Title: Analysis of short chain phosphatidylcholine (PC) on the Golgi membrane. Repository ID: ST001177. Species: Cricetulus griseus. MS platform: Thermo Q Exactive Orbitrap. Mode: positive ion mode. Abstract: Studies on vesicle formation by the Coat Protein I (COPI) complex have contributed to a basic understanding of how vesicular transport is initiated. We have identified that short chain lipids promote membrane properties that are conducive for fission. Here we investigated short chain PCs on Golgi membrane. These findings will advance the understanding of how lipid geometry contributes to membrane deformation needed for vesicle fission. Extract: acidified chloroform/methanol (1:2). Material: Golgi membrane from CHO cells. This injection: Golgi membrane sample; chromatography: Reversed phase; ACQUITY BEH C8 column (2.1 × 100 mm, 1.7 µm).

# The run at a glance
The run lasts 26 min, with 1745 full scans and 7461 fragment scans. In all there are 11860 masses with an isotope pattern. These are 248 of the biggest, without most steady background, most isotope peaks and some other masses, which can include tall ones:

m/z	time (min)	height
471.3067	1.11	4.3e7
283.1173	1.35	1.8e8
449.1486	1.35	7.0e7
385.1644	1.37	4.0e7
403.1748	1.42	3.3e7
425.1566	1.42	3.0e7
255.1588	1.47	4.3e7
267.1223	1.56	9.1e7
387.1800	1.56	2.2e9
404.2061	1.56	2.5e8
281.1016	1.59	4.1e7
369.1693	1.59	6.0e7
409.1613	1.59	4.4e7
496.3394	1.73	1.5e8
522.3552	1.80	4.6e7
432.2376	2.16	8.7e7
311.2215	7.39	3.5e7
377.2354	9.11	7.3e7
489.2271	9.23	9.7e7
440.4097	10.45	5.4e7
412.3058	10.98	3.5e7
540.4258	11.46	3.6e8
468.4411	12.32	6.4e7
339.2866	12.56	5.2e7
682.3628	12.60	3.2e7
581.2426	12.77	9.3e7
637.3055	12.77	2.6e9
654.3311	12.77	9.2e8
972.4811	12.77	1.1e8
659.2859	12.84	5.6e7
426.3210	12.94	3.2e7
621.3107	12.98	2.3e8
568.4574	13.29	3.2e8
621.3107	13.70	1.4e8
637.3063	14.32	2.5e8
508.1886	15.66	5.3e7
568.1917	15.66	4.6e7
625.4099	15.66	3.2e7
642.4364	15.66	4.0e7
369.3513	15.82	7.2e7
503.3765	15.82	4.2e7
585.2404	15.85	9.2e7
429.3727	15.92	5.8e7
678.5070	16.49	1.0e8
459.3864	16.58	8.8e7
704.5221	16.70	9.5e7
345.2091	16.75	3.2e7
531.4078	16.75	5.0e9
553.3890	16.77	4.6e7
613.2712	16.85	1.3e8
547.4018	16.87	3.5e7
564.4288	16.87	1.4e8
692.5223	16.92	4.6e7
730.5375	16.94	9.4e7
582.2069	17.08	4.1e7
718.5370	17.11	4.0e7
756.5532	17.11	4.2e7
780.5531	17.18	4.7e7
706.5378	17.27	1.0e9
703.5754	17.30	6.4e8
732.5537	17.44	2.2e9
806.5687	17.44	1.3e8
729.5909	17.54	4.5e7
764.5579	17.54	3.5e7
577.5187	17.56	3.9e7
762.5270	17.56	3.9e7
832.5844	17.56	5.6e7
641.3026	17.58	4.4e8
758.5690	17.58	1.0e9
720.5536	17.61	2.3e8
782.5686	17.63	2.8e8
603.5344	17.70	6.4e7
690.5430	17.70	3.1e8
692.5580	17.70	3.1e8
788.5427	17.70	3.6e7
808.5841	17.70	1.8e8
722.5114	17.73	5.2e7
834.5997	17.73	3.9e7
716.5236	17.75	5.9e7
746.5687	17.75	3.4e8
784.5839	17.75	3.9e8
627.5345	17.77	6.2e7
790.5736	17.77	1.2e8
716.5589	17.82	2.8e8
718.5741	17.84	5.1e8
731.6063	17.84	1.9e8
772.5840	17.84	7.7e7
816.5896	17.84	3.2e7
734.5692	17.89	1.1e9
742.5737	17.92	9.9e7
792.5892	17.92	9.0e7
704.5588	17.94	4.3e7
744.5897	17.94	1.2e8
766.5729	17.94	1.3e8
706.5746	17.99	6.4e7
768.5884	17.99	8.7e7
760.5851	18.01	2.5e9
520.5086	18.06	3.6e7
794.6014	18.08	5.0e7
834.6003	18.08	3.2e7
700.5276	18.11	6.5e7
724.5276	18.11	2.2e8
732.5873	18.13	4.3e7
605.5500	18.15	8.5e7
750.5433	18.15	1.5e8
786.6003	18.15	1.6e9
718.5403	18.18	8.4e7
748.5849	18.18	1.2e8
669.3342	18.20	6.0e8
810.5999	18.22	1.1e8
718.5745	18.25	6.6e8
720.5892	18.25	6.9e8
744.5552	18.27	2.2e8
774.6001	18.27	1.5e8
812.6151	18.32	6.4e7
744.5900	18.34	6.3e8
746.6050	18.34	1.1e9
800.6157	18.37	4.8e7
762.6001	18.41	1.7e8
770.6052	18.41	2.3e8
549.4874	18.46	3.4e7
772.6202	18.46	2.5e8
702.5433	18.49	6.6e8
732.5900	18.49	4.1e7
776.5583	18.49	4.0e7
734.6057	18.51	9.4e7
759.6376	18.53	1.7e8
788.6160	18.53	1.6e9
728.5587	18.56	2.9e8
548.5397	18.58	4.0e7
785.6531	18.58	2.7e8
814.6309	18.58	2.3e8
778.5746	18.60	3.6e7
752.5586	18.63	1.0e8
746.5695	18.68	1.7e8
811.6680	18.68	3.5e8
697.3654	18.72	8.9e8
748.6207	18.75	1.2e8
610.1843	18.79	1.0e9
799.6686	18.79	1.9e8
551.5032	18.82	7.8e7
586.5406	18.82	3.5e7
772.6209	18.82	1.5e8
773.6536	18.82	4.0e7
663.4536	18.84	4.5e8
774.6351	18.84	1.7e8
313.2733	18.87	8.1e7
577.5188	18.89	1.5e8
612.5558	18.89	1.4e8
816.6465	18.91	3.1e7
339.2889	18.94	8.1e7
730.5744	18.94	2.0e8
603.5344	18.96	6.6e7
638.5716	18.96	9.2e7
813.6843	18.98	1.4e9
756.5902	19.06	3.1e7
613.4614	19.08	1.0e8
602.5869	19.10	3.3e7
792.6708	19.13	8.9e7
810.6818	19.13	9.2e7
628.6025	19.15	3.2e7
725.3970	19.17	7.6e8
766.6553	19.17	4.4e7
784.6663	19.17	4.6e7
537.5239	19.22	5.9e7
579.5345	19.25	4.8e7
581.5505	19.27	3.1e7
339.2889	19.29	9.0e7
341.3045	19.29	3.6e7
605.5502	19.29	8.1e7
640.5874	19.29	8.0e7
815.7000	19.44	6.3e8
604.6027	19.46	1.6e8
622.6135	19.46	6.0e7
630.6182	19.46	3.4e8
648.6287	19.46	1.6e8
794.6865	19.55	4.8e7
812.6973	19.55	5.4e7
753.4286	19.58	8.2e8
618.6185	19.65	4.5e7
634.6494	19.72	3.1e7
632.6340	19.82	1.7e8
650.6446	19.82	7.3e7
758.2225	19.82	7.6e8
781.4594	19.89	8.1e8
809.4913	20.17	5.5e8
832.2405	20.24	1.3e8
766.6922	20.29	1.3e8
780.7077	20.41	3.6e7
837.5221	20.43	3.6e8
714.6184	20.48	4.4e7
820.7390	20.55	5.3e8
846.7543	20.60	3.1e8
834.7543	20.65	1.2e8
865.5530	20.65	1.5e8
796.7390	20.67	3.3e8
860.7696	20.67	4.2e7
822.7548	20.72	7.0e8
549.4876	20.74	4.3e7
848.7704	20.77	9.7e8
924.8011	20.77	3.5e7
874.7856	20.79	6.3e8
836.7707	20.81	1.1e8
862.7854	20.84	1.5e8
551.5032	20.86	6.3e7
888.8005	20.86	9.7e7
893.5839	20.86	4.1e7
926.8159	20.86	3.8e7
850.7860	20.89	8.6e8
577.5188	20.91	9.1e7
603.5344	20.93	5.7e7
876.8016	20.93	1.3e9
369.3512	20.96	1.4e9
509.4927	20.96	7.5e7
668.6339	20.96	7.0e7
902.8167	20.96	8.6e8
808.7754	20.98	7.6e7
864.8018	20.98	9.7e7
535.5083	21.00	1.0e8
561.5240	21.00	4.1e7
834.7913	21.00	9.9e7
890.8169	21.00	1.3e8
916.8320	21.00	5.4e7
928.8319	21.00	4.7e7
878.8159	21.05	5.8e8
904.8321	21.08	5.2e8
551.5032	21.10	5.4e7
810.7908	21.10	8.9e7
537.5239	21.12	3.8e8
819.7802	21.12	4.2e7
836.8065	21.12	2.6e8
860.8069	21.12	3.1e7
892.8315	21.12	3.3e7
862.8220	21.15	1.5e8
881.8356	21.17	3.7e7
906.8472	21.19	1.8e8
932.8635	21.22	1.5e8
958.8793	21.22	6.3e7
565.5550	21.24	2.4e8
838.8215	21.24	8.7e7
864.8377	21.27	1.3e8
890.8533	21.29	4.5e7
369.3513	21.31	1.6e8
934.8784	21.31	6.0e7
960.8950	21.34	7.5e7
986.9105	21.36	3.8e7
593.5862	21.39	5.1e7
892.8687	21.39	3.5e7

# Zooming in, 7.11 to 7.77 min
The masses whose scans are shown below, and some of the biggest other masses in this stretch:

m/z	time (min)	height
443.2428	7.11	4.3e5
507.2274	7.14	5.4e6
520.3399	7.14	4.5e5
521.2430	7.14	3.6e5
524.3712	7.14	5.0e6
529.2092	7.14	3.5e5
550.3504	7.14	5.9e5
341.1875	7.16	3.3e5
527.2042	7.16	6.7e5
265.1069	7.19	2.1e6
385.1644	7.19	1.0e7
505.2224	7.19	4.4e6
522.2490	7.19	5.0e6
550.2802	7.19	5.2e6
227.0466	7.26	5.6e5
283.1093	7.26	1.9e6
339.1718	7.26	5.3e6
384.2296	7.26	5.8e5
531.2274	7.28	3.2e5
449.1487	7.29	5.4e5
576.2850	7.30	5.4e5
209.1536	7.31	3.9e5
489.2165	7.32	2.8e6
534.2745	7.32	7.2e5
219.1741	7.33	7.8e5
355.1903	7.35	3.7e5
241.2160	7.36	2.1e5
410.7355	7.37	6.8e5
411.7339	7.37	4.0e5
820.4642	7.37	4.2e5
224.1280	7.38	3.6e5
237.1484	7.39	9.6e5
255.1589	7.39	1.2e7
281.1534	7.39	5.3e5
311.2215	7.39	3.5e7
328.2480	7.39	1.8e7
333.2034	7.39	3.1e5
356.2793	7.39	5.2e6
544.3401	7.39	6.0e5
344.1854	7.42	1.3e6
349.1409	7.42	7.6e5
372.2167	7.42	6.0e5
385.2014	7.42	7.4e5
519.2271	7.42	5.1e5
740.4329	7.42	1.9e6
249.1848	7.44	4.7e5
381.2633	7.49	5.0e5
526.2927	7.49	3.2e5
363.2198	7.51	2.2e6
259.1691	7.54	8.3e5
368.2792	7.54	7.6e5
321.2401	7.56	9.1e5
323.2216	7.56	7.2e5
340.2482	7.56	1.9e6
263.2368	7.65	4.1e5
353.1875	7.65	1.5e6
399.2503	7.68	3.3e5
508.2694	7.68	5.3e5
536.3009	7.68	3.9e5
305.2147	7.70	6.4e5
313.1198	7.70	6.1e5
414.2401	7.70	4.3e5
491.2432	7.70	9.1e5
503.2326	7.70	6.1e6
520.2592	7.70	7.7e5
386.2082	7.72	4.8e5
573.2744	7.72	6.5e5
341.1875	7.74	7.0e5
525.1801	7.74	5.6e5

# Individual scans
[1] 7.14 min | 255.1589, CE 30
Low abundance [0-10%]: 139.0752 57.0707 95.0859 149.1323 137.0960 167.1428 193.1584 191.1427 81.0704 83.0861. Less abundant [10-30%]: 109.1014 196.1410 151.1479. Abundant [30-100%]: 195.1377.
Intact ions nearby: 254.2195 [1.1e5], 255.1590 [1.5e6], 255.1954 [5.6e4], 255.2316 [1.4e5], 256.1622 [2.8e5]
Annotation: Ion formula C14H23O4+; adduct and structure open.
Fragment ions:
- 57.0707 C4H9+
- 81.0704 C6H9+
- 83.0861 C6H11+
- 95.0859 C7H11+
- 109.1014 C8H13+
- 137.0960 C9H13O+
- 139.0752 C8H11O2+
- 149.1323 C11H17+
- 151.1479 C11H19+
- 167.1428 C11H19O+
- 191.1427 C13H19O+
- 193.1584 C13H21O+
- 195.1377 C12H19O2+

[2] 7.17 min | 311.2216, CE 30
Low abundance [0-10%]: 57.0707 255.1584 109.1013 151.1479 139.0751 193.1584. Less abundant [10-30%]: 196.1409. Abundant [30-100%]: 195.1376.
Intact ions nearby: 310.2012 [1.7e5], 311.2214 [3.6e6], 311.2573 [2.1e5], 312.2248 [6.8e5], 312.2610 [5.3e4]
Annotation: Likely formula C18H30O4 ([M+H]+, ion C18H31O4+).
Fragment ions:
- 57.0707 C4H9+
- 109.1013 C8H13+
- 139.0751 C8H11O2+
- 151.1479 C11H19+
- 193.1584 C13H21O+
- 195.1376 C12H19O2+

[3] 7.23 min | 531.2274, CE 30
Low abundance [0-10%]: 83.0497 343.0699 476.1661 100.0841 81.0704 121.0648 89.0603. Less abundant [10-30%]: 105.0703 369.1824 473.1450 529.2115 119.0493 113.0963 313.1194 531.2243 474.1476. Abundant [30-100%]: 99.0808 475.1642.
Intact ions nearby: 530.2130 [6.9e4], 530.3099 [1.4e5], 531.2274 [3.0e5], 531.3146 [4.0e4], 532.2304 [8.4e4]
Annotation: Low-mass fragments fit 113.0963 C7H13O+, 105.0703 C8H9+, 99.0808 C6H11O+, 83.0497 C5H7O+, 81.0704 C6H9+.

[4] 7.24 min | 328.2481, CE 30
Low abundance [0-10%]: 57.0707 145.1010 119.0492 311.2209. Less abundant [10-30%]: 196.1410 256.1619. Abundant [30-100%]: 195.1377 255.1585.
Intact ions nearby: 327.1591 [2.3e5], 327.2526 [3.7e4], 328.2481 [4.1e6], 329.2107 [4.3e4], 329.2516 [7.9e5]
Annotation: Appears at about the same time as scan 2, and together they fit one molecule, C18H30O4, as [M+H]+ there and [M+NH4]+ here. That would make the ion C18H34NO4+.
Fragment ions:
- 57.0707 C4H9+
- 119.0492 C8H7O+
- 145.1010 C11H13+
- 195.1377 C12H19O2+

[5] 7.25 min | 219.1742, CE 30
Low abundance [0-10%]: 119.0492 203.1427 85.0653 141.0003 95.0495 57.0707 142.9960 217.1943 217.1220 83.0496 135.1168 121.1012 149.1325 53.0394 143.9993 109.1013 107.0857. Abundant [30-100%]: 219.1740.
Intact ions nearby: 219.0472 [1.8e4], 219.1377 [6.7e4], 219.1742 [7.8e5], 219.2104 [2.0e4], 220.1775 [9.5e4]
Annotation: Ion formula C15H23O+; adduct and structure open.
Fragment ions:
- 53.0394 C4H5+
- 57.0707 C4H9+
- 83.0496 C5H7O+
- 85.0653 C5H9O+
- 95.0495 C6H7O+
- 107.0857 C8H11+
- 109.1013 C8H13+
- 119.0492 C8H7O+
- 121.1012 C9H13+
- 135.1168 C10H15+
- 149.1325 C11H17+
- 203.1427 C14H19O+
- 219.1740 C15H23O+ precursor

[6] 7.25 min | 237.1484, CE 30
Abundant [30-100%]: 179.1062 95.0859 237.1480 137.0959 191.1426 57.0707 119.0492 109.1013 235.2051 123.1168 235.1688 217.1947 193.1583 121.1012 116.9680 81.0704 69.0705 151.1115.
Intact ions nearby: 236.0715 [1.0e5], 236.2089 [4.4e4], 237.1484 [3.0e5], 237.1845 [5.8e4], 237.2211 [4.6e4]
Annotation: Likely formula C14H20O3 ([M+H]+, ion C14H21O3+).
Fragment ions:
- 57.0707 C4H9+
- 69.0705 C5H9+
- 81.0704 C6H9+
- 95.0859 C7H11+
- 109.1013 C8H13+
- 119.0492 C8H7O+
- 121.1012 C9H13+
- 137.0959 C9H13O+
- 151.1115 C10H15O+
- 179.1062 C11H15O2+
- 191.1426 C13H19O+
- 193.1583 C13H21O+
- 237.1480 C14H21O3+ precursor

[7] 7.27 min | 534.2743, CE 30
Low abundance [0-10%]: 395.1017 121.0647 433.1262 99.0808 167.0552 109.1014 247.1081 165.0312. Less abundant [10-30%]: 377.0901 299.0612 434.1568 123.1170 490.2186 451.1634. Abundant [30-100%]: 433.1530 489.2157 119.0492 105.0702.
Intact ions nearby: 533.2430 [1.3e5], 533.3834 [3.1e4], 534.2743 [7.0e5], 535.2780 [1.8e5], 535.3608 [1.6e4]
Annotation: Low-mass fragments fit 121.0647 C8H9O+, 109.1014 C8H13+, 105.0702 C8H9+, 99.0808 C6H11O+.

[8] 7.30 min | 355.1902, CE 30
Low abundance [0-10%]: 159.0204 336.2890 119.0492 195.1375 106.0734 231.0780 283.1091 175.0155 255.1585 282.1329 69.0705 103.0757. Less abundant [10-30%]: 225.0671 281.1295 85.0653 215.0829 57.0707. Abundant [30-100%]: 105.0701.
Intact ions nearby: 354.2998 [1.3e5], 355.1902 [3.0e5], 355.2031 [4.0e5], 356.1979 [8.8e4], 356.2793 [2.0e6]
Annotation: Ion formula probably C22H27O4+. The spectrum may be mixed.
Fragment ions:
- 57.0707 C4H9+
- 69.0705 C5H9+
- 85.0653 C5H9O+
- 103.0757 C5H11O2+
- 105.0701 C8H9+
- 119.0492 C8H7O+
- 195.1375 C12H19O2+

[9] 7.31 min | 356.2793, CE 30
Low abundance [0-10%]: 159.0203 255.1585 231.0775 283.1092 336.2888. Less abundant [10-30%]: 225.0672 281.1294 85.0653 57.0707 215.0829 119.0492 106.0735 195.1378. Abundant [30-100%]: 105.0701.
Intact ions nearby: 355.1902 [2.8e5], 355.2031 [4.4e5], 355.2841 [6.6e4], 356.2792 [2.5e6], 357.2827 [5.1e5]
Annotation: Likely formula C20H34O4 ([M+NH4]+, ion C20H38NO4+).
Fragment ions:
- 57.0707 C4H9+
- 85.0653 C5H9O+
- 105.0701 C8H9+
- 119.0492 C8H7O+
- 195.1378 C12H19O2+

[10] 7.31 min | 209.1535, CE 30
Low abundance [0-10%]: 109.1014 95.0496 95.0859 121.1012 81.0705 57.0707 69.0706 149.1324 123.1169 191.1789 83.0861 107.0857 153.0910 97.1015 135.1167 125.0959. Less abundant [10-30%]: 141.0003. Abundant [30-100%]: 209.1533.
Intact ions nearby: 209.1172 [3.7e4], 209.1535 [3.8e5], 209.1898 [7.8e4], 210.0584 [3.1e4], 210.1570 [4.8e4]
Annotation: Likely formula C13H20O2 ([M+H]+, ion C13H21O2+).
Fragment ions:
- 57.0707 C4H9+
- 69.0706 C5H9+
- 81.0705 C6H9+
- 83.0861 C6H11+
- 95.0496 C6H7O+
- 95.0859 C7H11+
- 97.1015 C7H13+
- 107.0857 C8H11+
- 109.1014 C8H13+
- 121.1012 C9H13+
- 125.0959 C8H13O+
- 135.1167 C10H15+
- 149.1324 C11H17+
- 153.0910 C9H13O2+
- 209.1533 C13H21O2+ precursor

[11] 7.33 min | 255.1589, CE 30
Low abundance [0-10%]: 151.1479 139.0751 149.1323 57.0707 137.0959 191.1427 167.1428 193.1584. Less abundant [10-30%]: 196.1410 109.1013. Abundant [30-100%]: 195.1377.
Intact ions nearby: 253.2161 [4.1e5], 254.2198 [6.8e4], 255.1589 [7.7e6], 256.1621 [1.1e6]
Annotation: Ion formula C14H23O4+; adduct and structure open.
Fragment ions:
- 57.0707 C4H9+
- 109.1013 C8H13+
- 137.0959 C9H13O+
- 139.0751 C8H11O2+
- 149.1323 C11H17+
- 151.1479 C11H19+
- 167.1428 C11H19O+
- 191.1427 C13H19O+
- 193.1584 C13H21O+
- 195.1377 C12H19O2+

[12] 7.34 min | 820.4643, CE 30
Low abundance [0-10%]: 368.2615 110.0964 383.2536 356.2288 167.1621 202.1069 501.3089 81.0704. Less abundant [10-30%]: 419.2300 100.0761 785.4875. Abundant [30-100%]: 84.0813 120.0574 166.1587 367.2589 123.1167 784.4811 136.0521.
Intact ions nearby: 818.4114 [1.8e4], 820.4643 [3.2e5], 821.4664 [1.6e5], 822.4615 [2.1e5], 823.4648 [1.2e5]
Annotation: Low-mass fragments fit 110.0964 C7H12N+, 100.0761 C5H10NO+, 84.0813 C5H10N+, 81.0704 C6H9+.

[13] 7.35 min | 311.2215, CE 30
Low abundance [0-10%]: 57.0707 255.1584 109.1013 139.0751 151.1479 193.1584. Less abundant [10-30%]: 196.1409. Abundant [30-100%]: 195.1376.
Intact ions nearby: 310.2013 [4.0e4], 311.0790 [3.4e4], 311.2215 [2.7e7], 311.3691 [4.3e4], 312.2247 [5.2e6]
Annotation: Likely formula C18H30O4 ([M+H]+, ion C18H31O4+).
Fragment ions:
- 57.0707 C4H9+
- 109.1013 C8H13+
- 139.0751 C8H11O2+
- 151.1479 C11H19+
- 193.1584 C13H21O+
- 195.1376 C12H19O2+

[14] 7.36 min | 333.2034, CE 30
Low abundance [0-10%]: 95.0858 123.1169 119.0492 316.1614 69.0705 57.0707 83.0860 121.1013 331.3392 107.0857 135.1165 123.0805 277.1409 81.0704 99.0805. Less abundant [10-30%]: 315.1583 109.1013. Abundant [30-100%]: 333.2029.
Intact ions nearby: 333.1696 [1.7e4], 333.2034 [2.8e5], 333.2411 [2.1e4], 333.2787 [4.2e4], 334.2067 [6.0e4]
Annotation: Comes out with scan 2, and the two masses fit one molecule, C18H30O4, as [M+H]+ there and [M+Na]+ here. That would make the ion C18H30NaO4+.
Fragment ions:
- 57.0707 C4H9+
- 69.0705 C5H9+
- 81.0704 C6H9+
- 83.0860 C6H11+
- 95.0858 C7H11+
- 99.0805 C6H11O+
- 107.0857 C8H11+
- 109.1013 C8H13+
- 119.0492 C8H7O+
- 121.1013 C9H13+
- 123.0805 C8H11O+
- 135.1165 C10H15+
- 277.1409 C14H22NaO4+
- 333.2029 C18H30NaO4+ precursor

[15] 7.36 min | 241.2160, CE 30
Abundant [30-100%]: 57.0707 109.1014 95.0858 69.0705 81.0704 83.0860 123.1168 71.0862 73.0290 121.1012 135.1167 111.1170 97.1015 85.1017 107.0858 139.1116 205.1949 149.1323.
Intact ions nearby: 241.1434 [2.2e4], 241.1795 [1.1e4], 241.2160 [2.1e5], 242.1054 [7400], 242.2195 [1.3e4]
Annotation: Ion formula C15H29O2+; adduct and structure open.
Fragment ions:
- 57.0707 C4H9+
- 69.0705 C5H9+
- 71.0862 C5H11+
- 73.0290 C3H5O2+
- 81.0704 C6H9+
- 83.0860 C6H11+
- 85.1017 C6H13+
- 95.0858 C7H11+
- 97.1015 C7H13+
- 107.0858 C8H11+
- 109.1014 C8H13+
- 111.1170 C8H15+
- 121.1012 C9H13+
- 139.1116 C9H15O+
- 205.1949 C15H25+

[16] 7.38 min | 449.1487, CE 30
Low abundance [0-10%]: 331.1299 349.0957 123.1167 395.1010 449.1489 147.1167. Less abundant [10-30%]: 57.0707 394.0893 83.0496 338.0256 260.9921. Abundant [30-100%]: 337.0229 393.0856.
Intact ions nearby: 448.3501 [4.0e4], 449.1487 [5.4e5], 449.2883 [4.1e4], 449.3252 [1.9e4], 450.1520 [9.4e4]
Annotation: Low-mass fragments fit 147.1167 C11H15+, 83.0496 C5H7O+.

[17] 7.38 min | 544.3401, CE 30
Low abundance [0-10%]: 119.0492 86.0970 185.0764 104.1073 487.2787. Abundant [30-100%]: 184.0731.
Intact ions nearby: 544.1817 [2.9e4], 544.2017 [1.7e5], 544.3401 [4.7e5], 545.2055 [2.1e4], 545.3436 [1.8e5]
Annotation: Lipid: LPC 20:4 (C28H50NO7P, [M+H]+).
Fragment ions:
- 86.0970 C5H12N+
- 104.1073 C5H14NO+
- 119.0492 C8H7O+
- 184.0731 C5H15NO4P+

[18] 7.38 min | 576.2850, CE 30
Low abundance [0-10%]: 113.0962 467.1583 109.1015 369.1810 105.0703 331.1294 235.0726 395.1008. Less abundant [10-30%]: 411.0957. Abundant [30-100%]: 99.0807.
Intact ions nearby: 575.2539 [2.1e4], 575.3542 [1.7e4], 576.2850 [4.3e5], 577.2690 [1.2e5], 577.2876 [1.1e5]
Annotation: Low-mass fragments fit 113.0962 C7H13O+, 109.1015 C8H13+, 105.0703 C8H9+, 99.0807 C6H11O+.

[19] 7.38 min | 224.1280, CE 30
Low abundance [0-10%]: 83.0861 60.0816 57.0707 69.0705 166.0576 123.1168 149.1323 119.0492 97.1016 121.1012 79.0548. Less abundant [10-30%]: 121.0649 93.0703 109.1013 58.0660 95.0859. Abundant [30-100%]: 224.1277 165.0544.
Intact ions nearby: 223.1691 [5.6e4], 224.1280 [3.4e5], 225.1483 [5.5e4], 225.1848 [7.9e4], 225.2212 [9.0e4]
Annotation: Ion formula probably C12H18NO3+.
Fragment ions:
- 57.0707 C4H9+
- 58.0660 C3H8N+
- 60.0816 C3H10N+
- 69.0705 C5H9+
- 79.0548 C6H7+
- 83.0861 C6H11+
- 93.0703 C7H9+
- 95.0859 C7H11+
- 97.1016 C7H13+
- 109.1013 C8H13+
- 119.0492 C8H7O+
- 121.0649 C8H9O+
- 121.1012 C9H13+
- 149.1323 C11H17+
- 165.0544 C9H9O3+
- 224.1277 C12H18NO3+ precursor

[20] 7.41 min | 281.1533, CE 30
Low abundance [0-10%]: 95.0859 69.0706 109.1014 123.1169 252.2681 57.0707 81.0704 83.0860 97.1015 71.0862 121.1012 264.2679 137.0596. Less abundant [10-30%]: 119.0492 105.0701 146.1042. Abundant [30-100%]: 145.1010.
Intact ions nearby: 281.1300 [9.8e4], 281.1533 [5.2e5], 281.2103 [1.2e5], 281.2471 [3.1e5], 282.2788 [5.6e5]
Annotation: Ion formula probably C19H21O2+. The spectrum may be mixed.
Fragment ions:
- 57.0707 C4H9+
- 69.0706 C5H9+
- 71.0862 C5H11+
- 81.0704 C6H9+
- 83.0860 C6H11+
- 95.0859 C7H11+
- 97.1015 C7H13+
- 105.0701 C8H9+
- 109.1014 C8H13+
- 119.0492 C8H7O+
- 121.1012 C9H13+
- 137.0596 C8H9O2+
- 145.1010 C11H13+

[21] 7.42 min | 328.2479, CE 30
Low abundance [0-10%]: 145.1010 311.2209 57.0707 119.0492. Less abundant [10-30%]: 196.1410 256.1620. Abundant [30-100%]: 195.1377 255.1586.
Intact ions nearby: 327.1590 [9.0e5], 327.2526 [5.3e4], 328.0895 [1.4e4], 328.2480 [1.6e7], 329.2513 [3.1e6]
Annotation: This mass peaks at the same time as that of scan 2, and together they fit one molecule, C18H30O4, as [M+H]+ there and [M+NH4]+ here. The ion is then C18H34NO4+.
Fragment ions:
- 57.0707 C4H9+
- 119.0492 C8H7O+
- 145.1010 C11H13+
- 195.1377 C12H19O2+

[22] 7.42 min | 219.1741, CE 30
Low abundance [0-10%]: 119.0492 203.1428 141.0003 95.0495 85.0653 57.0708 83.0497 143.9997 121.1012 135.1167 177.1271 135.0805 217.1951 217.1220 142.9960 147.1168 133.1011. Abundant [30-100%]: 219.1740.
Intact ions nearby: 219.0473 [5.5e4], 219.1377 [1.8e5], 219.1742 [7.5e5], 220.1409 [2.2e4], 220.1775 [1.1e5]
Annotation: Ion formula C15H23O+; adduct and structure open.
Fragment ions:
- 57.0708 C4H9+
- 83.0497 C5H7O+
- 85.0653 C5H9O+
- 95.0495 C6H7O+
- 119.0492 C8H7O+
- 121.1012 C9H13+
- 133.1011 C10H13+
- 135.0805 C9H11O+
- 135.1167 C10H15+
- 147.1168 C11H15+
- 177.1271 C12H17O+
- 203.1428 C14H19O+
- 219.1740 C15H23O+ precursor

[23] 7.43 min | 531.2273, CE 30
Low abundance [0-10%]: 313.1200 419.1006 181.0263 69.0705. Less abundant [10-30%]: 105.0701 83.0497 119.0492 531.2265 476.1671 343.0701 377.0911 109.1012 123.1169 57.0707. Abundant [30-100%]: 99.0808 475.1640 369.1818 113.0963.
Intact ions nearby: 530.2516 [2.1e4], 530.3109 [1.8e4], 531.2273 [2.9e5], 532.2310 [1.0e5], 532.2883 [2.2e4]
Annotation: Low-mass fragments fit 113.0963 C7H13O+, 109.1012 C8H13+, 105.0701 C8H9+, 99.0808 C6H11O+, 83.0497 C5H7O+, 69.0705 C5H9+.

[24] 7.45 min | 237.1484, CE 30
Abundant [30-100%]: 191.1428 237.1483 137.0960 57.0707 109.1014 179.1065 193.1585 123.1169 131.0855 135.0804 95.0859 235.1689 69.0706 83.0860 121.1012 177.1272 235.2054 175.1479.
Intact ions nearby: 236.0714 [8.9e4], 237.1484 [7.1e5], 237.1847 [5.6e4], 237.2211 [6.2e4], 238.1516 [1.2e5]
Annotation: Ion formula C14H21O3+; adduct and structure open.
Fragment ions:
- 57.0707 C4H9+
- 69.0706 C5H9+
- 83.0860 C6H11+
- 95.0859 C7H11+
- 109.1014 C8H13+
- 121.1012 C9H13+
- 131.0855 C10H11+
- 135.0804 C9H11O+
- 137.0960 C9H13O+
- 175.1479 C13H19+
- 177.1272 C12H17O+
- 179.1065 C11H15O2+
- 191.1428 C13H19O+
- 193.1585 C13H21O+
- 237.1483 C14H21O3+ precursor

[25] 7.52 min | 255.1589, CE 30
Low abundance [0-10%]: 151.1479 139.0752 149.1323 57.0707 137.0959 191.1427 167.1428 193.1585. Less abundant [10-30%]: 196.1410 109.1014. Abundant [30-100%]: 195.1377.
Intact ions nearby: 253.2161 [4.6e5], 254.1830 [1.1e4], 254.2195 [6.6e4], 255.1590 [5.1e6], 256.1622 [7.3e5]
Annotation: Ion formula C14H23O4+; adduct and structure open.
Fragment ions:
- 57.0707 C4H9+
- 109.1014 C8H13+
- 137.0959 C9H13O+
- 139.0752 C8H11O2+
- 149.1323 C11H17+
- 151.1479 C11H19+
- 167.1428 C11H19O+
- 191.1427 C13H19O+
- 193.1585 C13H21O+
- 195.1377 C12H19O2+

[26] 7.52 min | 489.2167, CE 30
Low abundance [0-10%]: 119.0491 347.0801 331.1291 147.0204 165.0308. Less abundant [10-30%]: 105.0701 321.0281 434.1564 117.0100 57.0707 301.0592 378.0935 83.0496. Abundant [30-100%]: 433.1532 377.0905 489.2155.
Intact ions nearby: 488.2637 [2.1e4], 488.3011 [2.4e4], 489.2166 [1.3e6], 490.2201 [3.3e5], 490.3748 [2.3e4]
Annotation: Low-mass fragments fit 105.0701 C8H9+, 83.0496 C5H7O+.

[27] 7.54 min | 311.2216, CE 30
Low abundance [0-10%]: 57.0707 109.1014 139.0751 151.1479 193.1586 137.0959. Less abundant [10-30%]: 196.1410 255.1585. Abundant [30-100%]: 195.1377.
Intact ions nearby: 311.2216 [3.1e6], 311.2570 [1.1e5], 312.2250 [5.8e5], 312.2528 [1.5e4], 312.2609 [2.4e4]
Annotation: Likely formula C18H30O4 ([M+H]+, ion C18H31O4+).
Fragment ions:
- 57.0707 C4H9+
- 109.1014 C8H13+
- 137.0959 C9H13O+
- 139.0751 C8H11O2+
- 151.1479 C11H19+
- 193.1586 C13H21O+
- 195.1377 C12H19O2+

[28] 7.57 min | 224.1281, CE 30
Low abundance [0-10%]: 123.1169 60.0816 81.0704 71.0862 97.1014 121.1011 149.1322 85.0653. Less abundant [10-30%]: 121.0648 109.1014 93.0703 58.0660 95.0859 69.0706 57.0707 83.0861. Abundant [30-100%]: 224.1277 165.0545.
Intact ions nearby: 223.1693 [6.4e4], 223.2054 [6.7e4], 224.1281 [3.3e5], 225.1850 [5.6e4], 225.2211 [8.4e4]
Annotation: Ion formula probably C12H18NO3+.
Fragment ions:
- 57.0707 C4H9+
- 58.0660 C3H8N+
- 60.0816 C3H10N+
- 69.0706 C5H9+
- 71.0862 C5H11+
- 81.0704 C6H9+
- 83.0861 C6H11+
- 85.0653 C5H9O+
- 93.0703 C7H9+
- 95.0859 C7H11+
- 97.1014 C7H13+
- 109.1014 C8H13+
- 121.0648 C8H9O+
- 121.1011 C9H13+
- 149.1322 C11H17+
- 165.0545 C9H9O3+
- 224.1277 C12H18NO3+ precursor

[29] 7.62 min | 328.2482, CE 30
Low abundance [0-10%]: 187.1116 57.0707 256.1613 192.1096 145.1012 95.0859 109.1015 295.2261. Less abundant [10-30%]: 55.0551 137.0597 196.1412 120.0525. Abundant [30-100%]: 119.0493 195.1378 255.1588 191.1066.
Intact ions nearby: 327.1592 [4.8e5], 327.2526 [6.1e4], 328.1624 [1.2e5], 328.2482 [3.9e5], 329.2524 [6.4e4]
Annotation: This mass peaks at the same time as that of scan 2, and together they fit one molecule, C18H30O4, as [M+H]+ there and [M+NH4]+ here. So this ion is probably C18H34NO4+.
Fragment ions:
- 55.0551 C4H7+
- 57.0707 C4H9+
- 95.0859 C7H11+
- 109.1015 C8H13+
- 119.0493 C8H7O+
- 137.0597 C8H9O2+
- 145.1012 C11H13+
- 195.1378 C12H19O2+
- 255.1588 C14H23O4+

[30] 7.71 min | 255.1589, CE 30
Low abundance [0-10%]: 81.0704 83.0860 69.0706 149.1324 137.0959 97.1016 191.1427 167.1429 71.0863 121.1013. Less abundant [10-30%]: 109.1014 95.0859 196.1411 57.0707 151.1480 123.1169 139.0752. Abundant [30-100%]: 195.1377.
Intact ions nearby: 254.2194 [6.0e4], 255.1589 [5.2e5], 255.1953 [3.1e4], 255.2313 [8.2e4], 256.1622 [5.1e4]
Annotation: Ion formula C14H23O4+; adduct and structure open.
Fragment ions:
- 57.0707 C4H9+
- 69.0706 C5H9+
- 71.0863 C5H11+
- 81.0704 C6H9+
- 83.0860 C6H11+
- 95.0859 C7H11+
- 97.1016 C7H13+
- 109.1014 C8H13+
- 121.1013 C9H13+
- 137.0959 C9H13O+
- 139.0752 C8H11O2+
- 149.1324 C11H17+
- 151.1480 C11H19+
- 167.1429 C11H19O+
- 191.1427 C13H19O+
- 195.1377 C12H19O2+

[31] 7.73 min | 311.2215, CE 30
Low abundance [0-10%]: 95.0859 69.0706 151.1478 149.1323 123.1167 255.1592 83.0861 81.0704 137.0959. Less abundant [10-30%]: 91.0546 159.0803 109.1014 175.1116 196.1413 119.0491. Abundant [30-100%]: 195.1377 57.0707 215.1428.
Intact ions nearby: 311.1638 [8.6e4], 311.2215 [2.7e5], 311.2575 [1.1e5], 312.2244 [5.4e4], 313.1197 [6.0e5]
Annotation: Likely formula C18H30O4 ([M+H]+, ion C18H31O4+).
Fragment ions:
- 57.0707 C4H9+
- 69.0706 C5H9+
- 81.0704 C6H9+
- 83.0861 C6H11+
- 91.0546 C7H7+
- 95.0859 C7H11+
- 109.1014 C8H13+
- 119.0491 C8H7O+
- 137.0959 C9H13O+
- 149.1323 C11H17+
- 151.1478 C11H19+
- 159.0803 C11H11O+
- 195.1377 C12H19O2+
- 215.1428 C15H19O+
- 255.1592 C14H23O4+

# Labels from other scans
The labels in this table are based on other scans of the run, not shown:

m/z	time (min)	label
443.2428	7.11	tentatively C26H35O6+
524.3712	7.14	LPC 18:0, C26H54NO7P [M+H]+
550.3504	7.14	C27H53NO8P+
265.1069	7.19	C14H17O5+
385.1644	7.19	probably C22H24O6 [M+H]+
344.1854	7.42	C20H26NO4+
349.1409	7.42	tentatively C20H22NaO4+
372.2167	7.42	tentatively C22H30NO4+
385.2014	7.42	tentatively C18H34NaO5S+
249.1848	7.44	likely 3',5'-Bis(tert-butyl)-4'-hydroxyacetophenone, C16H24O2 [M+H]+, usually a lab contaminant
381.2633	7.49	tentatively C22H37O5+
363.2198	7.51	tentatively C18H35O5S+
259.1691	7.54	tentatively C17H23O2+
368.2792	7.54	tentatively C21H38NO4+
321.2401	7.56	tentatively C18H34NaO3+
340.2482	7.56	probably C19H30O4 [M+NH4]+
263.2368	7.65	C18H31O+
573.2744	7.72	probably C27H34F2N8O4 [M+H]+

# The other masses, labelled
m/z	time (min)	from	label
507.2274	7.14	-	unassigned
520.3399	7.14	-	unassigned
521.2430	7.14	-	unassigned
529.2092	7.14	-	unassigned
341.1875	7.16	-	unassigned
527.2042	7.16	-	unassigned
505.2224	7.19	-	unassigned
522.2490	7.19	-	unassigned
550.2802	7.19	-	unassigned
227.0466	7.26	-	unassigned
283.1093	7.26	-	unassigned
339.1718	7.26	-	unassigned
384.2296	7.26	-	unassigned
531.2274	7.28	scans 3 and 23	unassigned
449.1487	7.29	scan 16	unassigned
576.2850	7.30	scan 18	unassigned
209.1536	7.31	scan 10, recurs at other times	probably C13H20O2 [M+H]+ (perhaps background, or a peak's tail)
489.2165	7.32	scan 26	unassigned
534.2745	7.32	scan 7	unassigned
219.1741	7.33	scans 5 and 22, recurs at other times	C15H23O+ (perhaps background, or a peak's tail)
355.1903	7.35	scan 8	tentatively C22H27O4+ (the spectrum may be mixed)
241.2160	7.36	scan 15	C15H29O2+
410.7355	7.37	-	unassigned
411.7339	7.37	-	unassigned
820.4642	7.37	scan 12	unassigned
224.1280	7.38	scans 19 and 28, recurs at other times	tentatively C12H18NO3+ (perhaps background, or a peak's tail)
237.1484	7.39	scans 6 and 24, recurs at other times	probably C14H20O3 [M+H]+ (perhaps background, or a peak's tail)
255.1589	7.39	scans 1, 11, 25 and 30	C14H23O4+
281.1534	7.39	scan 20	tentatively C19H21O2+ (the spectrum may be mixed)
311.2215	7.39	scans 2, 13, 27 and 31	probably C18H30O4 [M+H]+
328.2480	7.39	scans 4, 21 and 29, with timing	probably [M+NH4]+ of the molecule that gives 311.2215 (C18H30O4)
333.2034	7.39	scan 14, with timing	probably [M+Na]+ of the molecule that gives 311.2215 (C18H30O4)
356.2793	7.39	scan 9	probably C20H34O4 [M+NH4]+
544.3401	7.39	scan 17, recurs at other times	LPC 20:4, C28H50NO7P [M+H]+ (perhaps background, or a peak's tail)
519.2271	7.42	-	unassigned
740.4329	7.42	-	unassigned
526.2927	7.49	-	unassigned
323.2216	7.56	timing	probably [M+H]+ of the molecule that gives 340.2482 (C19H30O4)
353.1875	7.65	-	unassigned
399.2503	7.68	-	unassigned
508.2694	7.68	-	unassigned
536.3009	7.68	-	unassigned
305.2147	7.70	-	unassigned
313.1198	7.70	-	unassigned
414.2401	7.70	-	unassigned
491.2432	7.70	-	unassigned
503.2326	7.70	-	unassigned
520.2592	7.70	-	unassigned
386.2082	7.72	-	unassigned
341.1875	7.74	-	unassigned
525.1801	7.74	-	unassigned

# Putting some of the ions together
- At 7.39 min, 3 masses probably come from one molecule, C18H30O4: 311.2215 [M+H]+, 333.2034 [M+Na]+ and 328.2480 [M+NH4]+.
- At 7.56 min, 2 masses probably come from one molecule, C19H30O4: 340.2482 [M+NH4]+ and 323.2216 [M+H]+.